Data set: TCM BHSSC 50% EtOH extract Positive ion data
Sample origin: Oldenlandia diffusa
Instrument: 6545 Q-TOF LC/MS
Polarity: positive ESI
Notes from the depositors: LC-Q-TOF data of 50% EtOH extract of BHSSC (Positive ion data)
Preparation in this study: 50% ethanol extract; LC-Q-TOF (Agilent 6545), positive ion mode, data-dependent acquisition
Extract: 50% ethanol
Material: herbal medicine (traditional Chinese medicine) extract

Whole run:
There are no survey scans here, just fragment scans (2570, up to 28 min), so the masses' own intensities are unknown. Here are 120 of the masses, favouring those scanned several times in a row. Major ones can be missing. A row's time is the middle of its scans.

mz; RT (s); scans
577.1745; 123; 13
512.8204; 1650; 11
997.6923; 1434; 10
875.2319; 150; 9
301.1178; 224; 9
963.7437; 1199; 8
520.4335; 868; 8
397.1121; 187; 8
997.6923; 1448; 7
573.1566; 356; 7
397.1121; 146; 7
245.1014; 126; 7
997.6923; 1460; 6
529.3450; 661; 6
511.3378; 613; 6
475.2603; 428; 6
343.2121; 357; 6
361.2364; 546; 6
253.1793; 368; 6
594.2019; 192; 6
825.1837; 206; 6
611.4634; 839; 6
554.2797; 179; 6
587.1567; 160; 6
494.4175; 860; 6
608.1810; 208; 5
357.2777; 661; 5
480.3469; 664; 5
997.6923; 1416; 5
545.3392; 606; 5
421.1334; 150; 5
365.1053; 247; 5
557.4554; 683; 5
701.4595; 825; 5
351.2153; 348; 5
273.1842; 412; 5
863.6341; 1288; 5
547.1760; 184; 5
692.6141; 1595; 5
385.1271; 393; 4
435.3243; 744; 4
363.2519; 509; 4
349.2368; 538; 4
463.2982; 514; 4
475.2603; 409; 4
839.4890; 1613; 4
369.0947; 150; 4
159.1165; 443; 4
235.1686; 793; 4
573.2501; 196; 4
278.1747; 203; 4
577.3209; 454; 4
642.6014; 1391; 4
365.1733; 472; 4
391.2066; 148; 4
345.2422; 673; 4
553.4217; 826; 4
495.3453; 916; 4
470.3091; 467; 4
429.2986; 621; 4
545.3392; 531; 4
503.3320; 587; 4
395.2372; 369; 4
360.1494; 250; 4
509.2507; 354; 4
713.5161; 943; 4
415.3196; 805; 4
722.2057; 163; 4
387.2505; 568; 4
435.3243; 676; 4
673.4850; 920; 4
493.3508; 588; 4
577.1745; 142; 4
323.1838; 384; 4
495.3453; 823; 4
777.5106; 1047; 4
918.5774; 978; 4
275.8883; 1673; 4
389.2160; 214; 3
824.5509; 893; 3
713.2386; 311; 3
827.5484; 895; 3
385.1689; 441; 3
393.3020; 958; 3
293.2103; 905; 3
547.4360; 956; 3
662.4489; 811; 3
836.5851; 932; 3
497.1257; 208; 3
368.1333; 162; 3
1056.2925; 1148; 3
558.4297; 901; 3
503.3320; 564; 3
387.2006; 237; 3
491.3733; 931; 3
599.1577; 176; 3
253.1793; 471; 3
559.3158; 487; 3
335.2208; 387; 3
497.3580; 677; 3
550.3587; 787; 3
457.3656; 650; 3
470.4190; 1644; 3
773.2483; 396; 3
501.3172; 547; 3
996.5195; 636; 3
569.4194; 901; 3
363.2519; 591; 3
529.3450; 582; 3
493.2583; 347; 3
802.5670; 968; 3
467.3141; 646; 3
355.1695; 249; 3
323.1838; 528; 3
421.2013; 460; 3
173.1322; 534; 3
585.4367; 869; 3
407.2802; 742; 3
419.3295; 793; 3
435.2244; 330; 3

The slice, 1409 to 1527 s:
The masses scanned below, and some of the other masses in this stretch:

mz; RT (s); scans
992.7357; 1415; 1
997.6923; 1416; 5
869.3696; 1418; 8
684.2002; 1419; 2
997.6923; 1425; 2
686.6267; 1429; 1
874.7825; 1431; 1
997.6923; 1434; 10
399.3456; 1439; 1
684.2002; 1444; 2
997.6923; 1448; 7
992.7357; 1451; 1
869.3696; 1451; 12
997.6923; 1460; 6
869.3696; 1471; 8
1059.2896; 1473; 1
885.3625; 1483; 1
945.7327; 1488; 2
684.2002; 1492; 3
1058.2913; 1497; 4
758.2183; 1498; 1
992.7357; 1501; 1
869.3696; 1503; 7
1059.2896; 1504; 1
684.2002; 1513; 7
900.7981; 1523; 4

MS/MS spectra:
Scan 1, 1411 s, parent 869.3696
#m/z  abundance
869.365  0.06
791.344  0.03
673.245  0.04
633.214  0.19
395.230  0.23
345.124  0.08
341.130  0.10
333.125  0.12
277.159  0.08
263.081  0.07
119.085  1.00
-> Best ion formula, uncertain: C53H59O7P2+. (p = 0.53)

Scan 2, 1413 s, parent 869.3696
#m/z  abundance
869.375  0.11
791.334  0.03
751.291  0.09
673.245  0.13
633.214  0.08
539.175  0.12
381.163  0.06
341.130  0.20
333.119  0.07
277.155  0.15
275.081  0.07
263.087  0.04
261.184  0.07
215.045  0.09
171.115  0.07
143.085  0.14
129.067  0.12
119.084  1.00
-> Ion C53H59O7P2+, likely [M+H]+ of C53H58O7P2; structure open. A better scan would help confirm this. (p = 0.74).
Ranked candidates for C53H58O7P2 [M+H]+: CC(C)(c1ccccc1)c1ccc(OP2OCC3(CO2)COP(=O)(Oc2ccc(C(C)(C)c4ccccc4)cc2C(C)(C)c2ccccc2)OC3)c(C(C)(C)c2ccccc2)c1 (in silico), p=11% | not listed, p=89%

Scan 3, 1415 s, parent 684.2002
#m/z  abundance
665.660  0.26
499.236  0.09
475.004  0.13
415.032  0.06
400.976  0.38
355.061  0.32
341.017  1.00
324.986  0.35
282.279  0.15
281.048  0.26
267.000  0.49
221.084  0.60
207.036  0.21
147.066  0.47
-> Likely siloxane background ion. (p = 0.95)

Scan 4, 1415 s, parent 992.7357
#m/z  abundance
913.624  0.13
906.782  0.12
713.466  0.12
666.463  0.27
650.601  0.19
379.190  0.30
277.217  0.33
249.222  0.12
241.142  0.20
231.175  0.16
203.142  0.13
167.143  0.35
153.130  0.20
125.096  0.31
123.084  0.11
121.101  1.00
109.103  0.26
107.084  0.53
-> Best ion formula, uncertain: C57H102NO12+.

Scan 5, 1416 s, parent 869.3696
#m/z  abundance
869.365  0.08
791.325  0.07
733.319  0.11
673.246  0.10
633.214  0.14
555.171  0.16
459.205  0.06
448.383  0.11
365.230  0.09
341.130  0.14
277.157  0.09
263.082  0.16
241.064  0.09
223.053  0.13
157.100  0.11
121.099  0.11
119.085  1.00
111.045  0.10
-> Ion C53H59O7P2+, likely [M+H]+ of C53H58O7P2; structure open. (p = 0.73).
Ranked candidates for C53H58O7P2 [M+H]+: CC(C)(c1ccccc1)c1ccc(OP2OCC3(CO2)COP(=O)(Oc2ccc(C(C)(C)c4ccccc4)cc2C(C)(C)c2ccccc2)OC3)c(C(C)(C)c2ccccc2)c1 (in silico), p=15% | not listed, p=85%

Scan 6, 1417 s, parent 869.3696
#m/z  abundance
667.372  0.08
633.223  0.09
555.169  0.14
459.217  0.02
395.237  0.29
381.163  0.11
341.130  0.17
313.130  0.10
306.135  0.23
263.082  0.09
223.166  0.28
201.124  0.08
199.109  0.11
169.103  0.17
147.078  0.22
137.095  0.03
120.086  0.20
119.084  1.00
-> Ion C53H59O7P2+, likely [M+H]+ of C53H58O7P2; structure open. A better scan would help confirm this. (p = 0.74).
Ranked candidates for C53H58O7P2 [M+H]+: CC(C)(c1ccccc1)c1ccc(OP2OCC3(CO2)COP(=O)(Oc2ccc(C(C)(C)c4ccccc4)cc2C(C)(C)c2ccccc2)OC3)c(C(C)(C)c2ccccc2)c1 (in silico), p=11% | not listed, p=89%

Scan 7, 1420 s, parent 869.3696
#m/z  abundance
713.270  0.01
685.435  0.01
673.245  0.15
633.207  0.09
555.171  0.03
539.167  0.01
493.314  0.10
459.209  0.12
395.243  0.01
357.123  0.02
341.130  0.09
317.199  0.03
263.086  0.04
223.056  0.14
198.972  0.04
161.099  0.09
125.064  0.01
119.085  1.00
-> Best ion formula, uncertain: C53H59O7P2+. (p = 0.53)

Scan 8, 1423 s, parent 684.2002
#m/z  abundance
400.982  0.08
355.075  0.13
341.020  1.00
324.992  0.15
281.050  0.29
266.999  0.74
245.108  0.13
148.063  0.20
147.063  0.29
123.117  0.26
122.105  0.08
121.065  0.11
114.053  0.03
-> Likely siloxane background ion. A better scan would help confirm this. (p = 0.93)

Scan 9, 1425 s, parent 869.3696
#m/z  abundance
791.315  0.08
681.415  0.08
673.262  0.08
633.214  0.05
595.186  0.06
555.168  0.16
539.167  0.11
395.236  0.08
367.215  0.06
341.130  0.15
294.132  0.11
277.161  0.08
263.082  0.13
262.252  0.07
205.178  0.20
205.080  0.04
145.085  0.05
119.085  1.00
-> Best ion formula, uncertain: C53H59O7P2+. A better scan would help confirm this. (p = 0.73).
Ranked candidates for C53H58O7P2 [M+H]+: CC(C)(c1ccccc1)c1ccc(OP2OCC3(CO2)COP(=O)(Oc2ccc(C(C)(C)c4ccccc4)cc2C(C)(C)c2ccccc2)OC3)c(C(C)(C)c2ccccc2)c1 (in silico), p=10% | not listed, p=90%

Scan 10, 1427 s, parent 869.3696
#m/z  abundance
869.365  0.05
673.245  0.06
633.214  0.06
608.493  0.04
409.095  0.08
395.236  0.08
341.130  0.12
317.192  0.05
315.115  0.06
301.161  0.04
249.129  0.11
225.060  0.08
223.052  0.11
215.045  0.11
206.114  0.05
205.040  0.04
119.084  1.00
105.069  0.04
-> Best ion formula, uncertain: C53H59O7P2+. A better scan would help confirm this. (p = 0.71).
Ranked candidates for C53H58O7P2 [M+H]+: CC(C)(c1ccccc1)c1ccc(OP2OCC3(CO2)COP(=O)(Oc2ccc(C(C)(C)c4ccccc4)cc2C(C)(C)c2ccccc2)OC3)c(C(C)(C)c2ccccc2)c1 (in silico), p=10% | not listed, p=90%

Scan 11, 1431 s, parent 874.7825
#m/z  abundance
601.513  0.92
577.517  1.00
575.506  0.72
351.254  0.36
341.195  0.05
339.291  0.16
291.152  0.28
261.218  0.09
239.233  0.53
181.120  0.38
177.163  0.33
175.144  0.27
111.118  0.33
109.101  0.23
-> Ion formula C55H104NO6+; adduct and structure open. (p = 1.00) Likely class: Glycerolipids.

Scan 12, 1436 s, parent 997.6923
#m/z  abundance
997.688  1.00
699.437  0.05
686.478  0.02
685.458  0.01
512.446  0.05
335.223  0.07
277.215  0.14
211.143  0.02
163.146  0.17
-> Best ion formula, uncertain: C57H98NaO12+.

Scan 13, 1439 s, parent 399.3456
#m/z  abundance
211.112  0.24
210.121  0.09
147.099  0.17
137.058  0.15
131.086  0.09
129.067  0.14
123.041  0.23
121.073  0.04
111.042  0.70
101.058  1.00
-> Best ion formula, uncertain: C24H47O4+. This spectrum alone may not be enough to confirm it. (p = 0.71).
Ranked candidates for C24H46O4 [M+H]+: bis(7-methyloctyl) hexanedioate, CC(C)CCCCCCOC(=O)CCCCC(=O)OCCCCCCC(C)C, p=10% | not listed, p=90%

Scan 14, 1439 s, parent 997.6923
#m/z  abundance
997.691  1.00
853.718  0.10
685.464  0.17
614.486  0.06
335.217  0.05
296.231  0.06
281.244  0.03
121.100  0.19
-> Best ion formula, uncertain: C57H98NaO12+.

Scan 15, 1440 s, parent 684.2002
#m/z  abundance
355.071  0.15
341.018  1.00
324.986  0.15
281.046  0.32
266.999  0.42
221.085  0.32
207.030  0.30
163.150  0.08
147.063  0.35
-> Likely siloxane background ion. (p = 0.95)

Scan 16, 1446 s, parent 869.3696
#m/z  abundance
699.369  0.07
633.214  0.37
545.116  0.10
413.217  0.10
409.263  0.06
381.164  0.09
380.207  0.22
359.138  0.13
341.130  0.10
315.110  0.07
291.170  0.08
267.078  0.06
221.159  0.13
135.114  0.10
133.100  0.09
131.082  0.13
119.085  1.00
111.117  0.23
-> By mass alone: 133.100 C10H13+, 119.085 C9H11+, 111.117 C8H15+. No confident formula. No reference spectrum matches.

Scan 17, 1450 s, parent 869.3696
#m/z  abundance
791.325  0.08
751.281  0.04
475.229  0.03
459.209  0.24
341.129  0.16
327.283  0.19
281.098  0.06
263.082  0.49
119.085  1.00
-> Best ion formula, uncertain: C53H59O7P2+. (p = 0.53)

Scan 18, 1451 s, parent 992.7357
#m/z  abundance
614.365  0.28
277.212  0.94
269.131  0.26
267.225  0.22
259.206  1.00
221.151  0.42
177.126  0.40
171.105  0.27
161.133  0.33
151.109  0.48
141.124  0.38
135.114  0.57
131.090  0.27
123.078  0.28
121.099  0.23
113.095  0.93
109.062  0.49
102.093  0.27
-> Best ion formula, uncertain: C57H102NO12+. (p = 0.44)

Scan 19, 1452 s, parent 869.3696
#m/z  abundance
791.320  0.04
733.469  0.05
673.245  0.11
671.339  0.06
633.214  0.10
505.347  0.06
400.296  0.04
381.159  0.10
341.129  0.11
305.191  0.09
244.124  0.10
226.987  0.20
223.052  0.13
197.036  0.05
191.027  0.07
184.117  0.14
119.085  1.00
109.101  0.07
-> By mass alone: 119.085 C9H11+, 109.101 C8H13+. No confident formula. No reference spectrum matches.

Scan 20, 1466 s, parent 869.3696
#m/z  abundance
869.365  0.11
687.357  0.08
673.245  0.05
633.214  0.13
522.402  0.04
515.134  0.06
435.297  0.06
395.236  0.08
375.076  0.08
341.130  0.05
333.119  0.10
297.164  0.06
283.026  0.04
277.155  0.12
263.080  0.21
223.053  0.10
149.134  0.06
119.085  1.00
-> Best ion formula, uncertain: C53H59O7P2+. (p = 0.53)

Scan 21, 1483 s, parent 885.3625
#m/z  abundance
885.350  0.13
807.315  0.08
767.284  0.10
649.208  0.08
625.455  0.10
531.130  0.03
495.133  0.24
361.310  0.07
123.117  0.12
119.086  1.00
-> By mass alone: 123.117 C9H15+, 119.086 C9H11+. No confident formula. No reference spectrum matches.

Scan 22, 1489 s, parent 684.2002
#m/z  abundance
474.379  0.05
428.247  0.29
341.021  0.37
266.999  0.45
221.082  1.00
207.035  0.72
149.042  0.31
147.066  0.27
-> Likely siloxane background ion. A better scan would help confirm this. (p = 0.93)

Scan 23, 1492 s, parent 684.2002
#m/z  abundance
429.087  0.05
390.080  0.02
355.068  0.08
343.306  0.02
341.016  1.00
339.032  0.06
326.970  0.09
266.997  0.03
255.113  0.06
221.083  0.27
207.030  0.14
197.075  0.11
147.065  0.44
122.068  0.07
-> Likely siloxane background ion. (p = 0.95)

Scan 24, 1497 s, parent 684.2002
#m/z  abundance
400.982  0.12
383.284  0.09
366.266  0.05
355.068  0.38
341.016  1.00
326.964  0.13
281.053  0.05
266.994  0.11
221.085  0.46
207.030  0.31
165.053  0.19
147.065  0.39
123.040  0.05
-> Likely siloxane background ion. (p = 0.95)

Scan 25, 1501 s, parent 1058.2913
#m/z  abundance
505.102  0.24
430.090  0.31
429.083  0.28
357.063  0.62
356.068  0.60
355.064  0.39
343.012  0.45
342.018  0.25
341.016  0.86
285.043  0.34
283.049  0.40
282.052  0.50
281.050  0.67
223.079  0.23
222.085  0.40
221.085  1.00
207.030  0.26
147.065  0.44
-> Likely siloxane background ion. A better scan would help confirm this. (p = 0.93)

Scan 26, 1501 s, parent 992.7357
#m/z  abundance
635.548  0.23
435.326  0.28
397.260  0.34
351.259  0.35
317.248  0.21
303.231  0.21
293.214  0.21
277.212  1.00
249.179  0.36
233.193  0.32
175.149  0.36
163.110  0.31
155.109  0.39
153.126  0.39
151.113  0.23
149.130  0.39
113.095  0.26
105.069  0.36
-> Best ion formula, uncertain: C57H102NO12+. (p = 0.51)

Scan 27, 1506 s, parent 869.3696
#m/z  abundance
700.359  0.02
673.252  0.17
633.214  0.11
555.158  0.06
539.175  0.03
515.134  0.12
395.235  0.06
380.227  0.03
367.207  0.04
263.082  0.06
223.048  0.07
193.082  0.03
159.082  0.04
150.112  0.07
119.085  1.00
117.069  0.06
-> By mass alone: 150.112 C6H16NO3+, 119.085 C9H11+. No confident formula. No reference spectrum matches.

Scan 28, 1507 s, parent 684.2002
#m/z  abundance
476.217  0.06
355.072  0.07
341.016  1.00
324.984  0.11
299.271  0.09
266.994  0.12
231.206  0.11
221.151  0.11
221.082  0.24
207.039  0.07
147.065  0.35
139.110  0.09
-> Likely siloxane background ion. A better scan would help confirm this. (p = 0.93)

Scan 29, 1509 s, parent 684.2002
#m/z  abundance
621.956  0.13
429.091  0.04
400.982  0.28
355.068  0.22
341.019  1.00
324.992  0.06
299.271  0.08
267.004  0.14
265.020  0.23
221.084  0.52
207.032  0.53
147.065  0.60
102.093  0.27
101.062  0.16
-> Likely siloxane background ion. (p = 0.95)

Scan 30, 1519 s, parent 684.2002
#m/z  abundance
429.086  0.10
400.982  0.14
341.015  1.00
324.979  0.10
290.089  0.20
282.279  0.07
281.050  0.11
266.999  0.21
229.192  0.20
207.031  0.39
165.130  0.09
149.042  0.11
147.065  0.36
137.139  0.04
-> Likely siloxane background ion. A better scan would help confirm this. (p = 0.93)

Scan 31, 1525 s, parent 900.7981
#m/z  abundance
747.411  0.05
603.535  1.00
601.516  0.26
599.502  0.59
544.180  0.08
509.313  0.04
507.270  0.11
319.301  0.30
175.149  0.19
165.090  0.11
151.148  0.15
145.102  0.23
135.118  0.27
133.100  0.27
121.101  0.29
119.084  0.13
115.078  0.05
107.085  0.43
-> Lipid: TG 54:4 (C57H102O6, [M+NH4]+).

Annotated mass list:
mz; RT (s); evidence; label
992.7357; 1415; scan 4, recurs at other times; tentatively C57H102NO12+ (perhaps background, or a peak's tail)
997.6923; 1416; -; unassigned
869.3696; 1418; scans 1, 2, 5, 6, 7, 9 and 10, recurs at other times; probably C53H58O7P2 [M+H]+ (perhaps background, or a peak's tail)
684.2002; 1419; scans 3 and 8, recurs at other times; probably a siloxane background ion (perhaps background, or a peak's tail)
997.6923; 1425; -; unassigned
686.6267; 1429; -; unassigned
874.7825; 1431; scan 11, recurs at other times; C55H104NO6+ (perhaps background, or a peak's tail)
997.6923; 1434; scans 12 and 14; tentatively C57H98NaO12+
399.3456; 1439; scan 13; tentatively C24H47O4+
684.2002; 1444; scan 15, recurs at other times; probably a siloxane background ion (perhaps background, or a peak's tail)
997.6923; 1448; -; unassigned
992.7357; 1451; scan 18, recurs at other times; tentatively C57H102NO12+ (perhaps background, or a peak's tail)
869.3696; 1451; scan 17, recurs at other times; tentatively C53H59O7P2+ (perhaps background, or a peak's tail)
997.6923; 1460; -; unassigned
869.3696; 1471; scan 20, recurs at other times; tentatively C53H59O7P2+ (perhaps background, or a peak's tail)
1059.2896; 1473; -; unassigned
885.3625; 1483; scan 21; unassigned
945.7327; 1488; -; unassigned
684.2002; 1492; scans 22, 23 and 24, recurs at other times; probably a siloxane background ion (perhaps background, or a peak's tail)
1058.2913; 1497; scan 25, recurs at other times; probably a siloxane background ion (perhaps background, or a peak's tail)
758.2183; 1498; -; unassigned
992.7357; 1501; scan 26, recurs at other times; tentatively C57H102NO12+ (perhaps background, or a peak's tail)
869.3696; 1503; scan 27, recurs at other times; unassigned (perhaps background, or a peak's tail)
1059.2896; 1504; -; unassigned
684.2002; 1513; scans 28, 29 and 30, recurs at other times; probably a siloxane background ion (perhaps background, or a peak's tail)
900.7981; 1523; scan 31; TG 54:4, C57H102O6 [M+NH4]+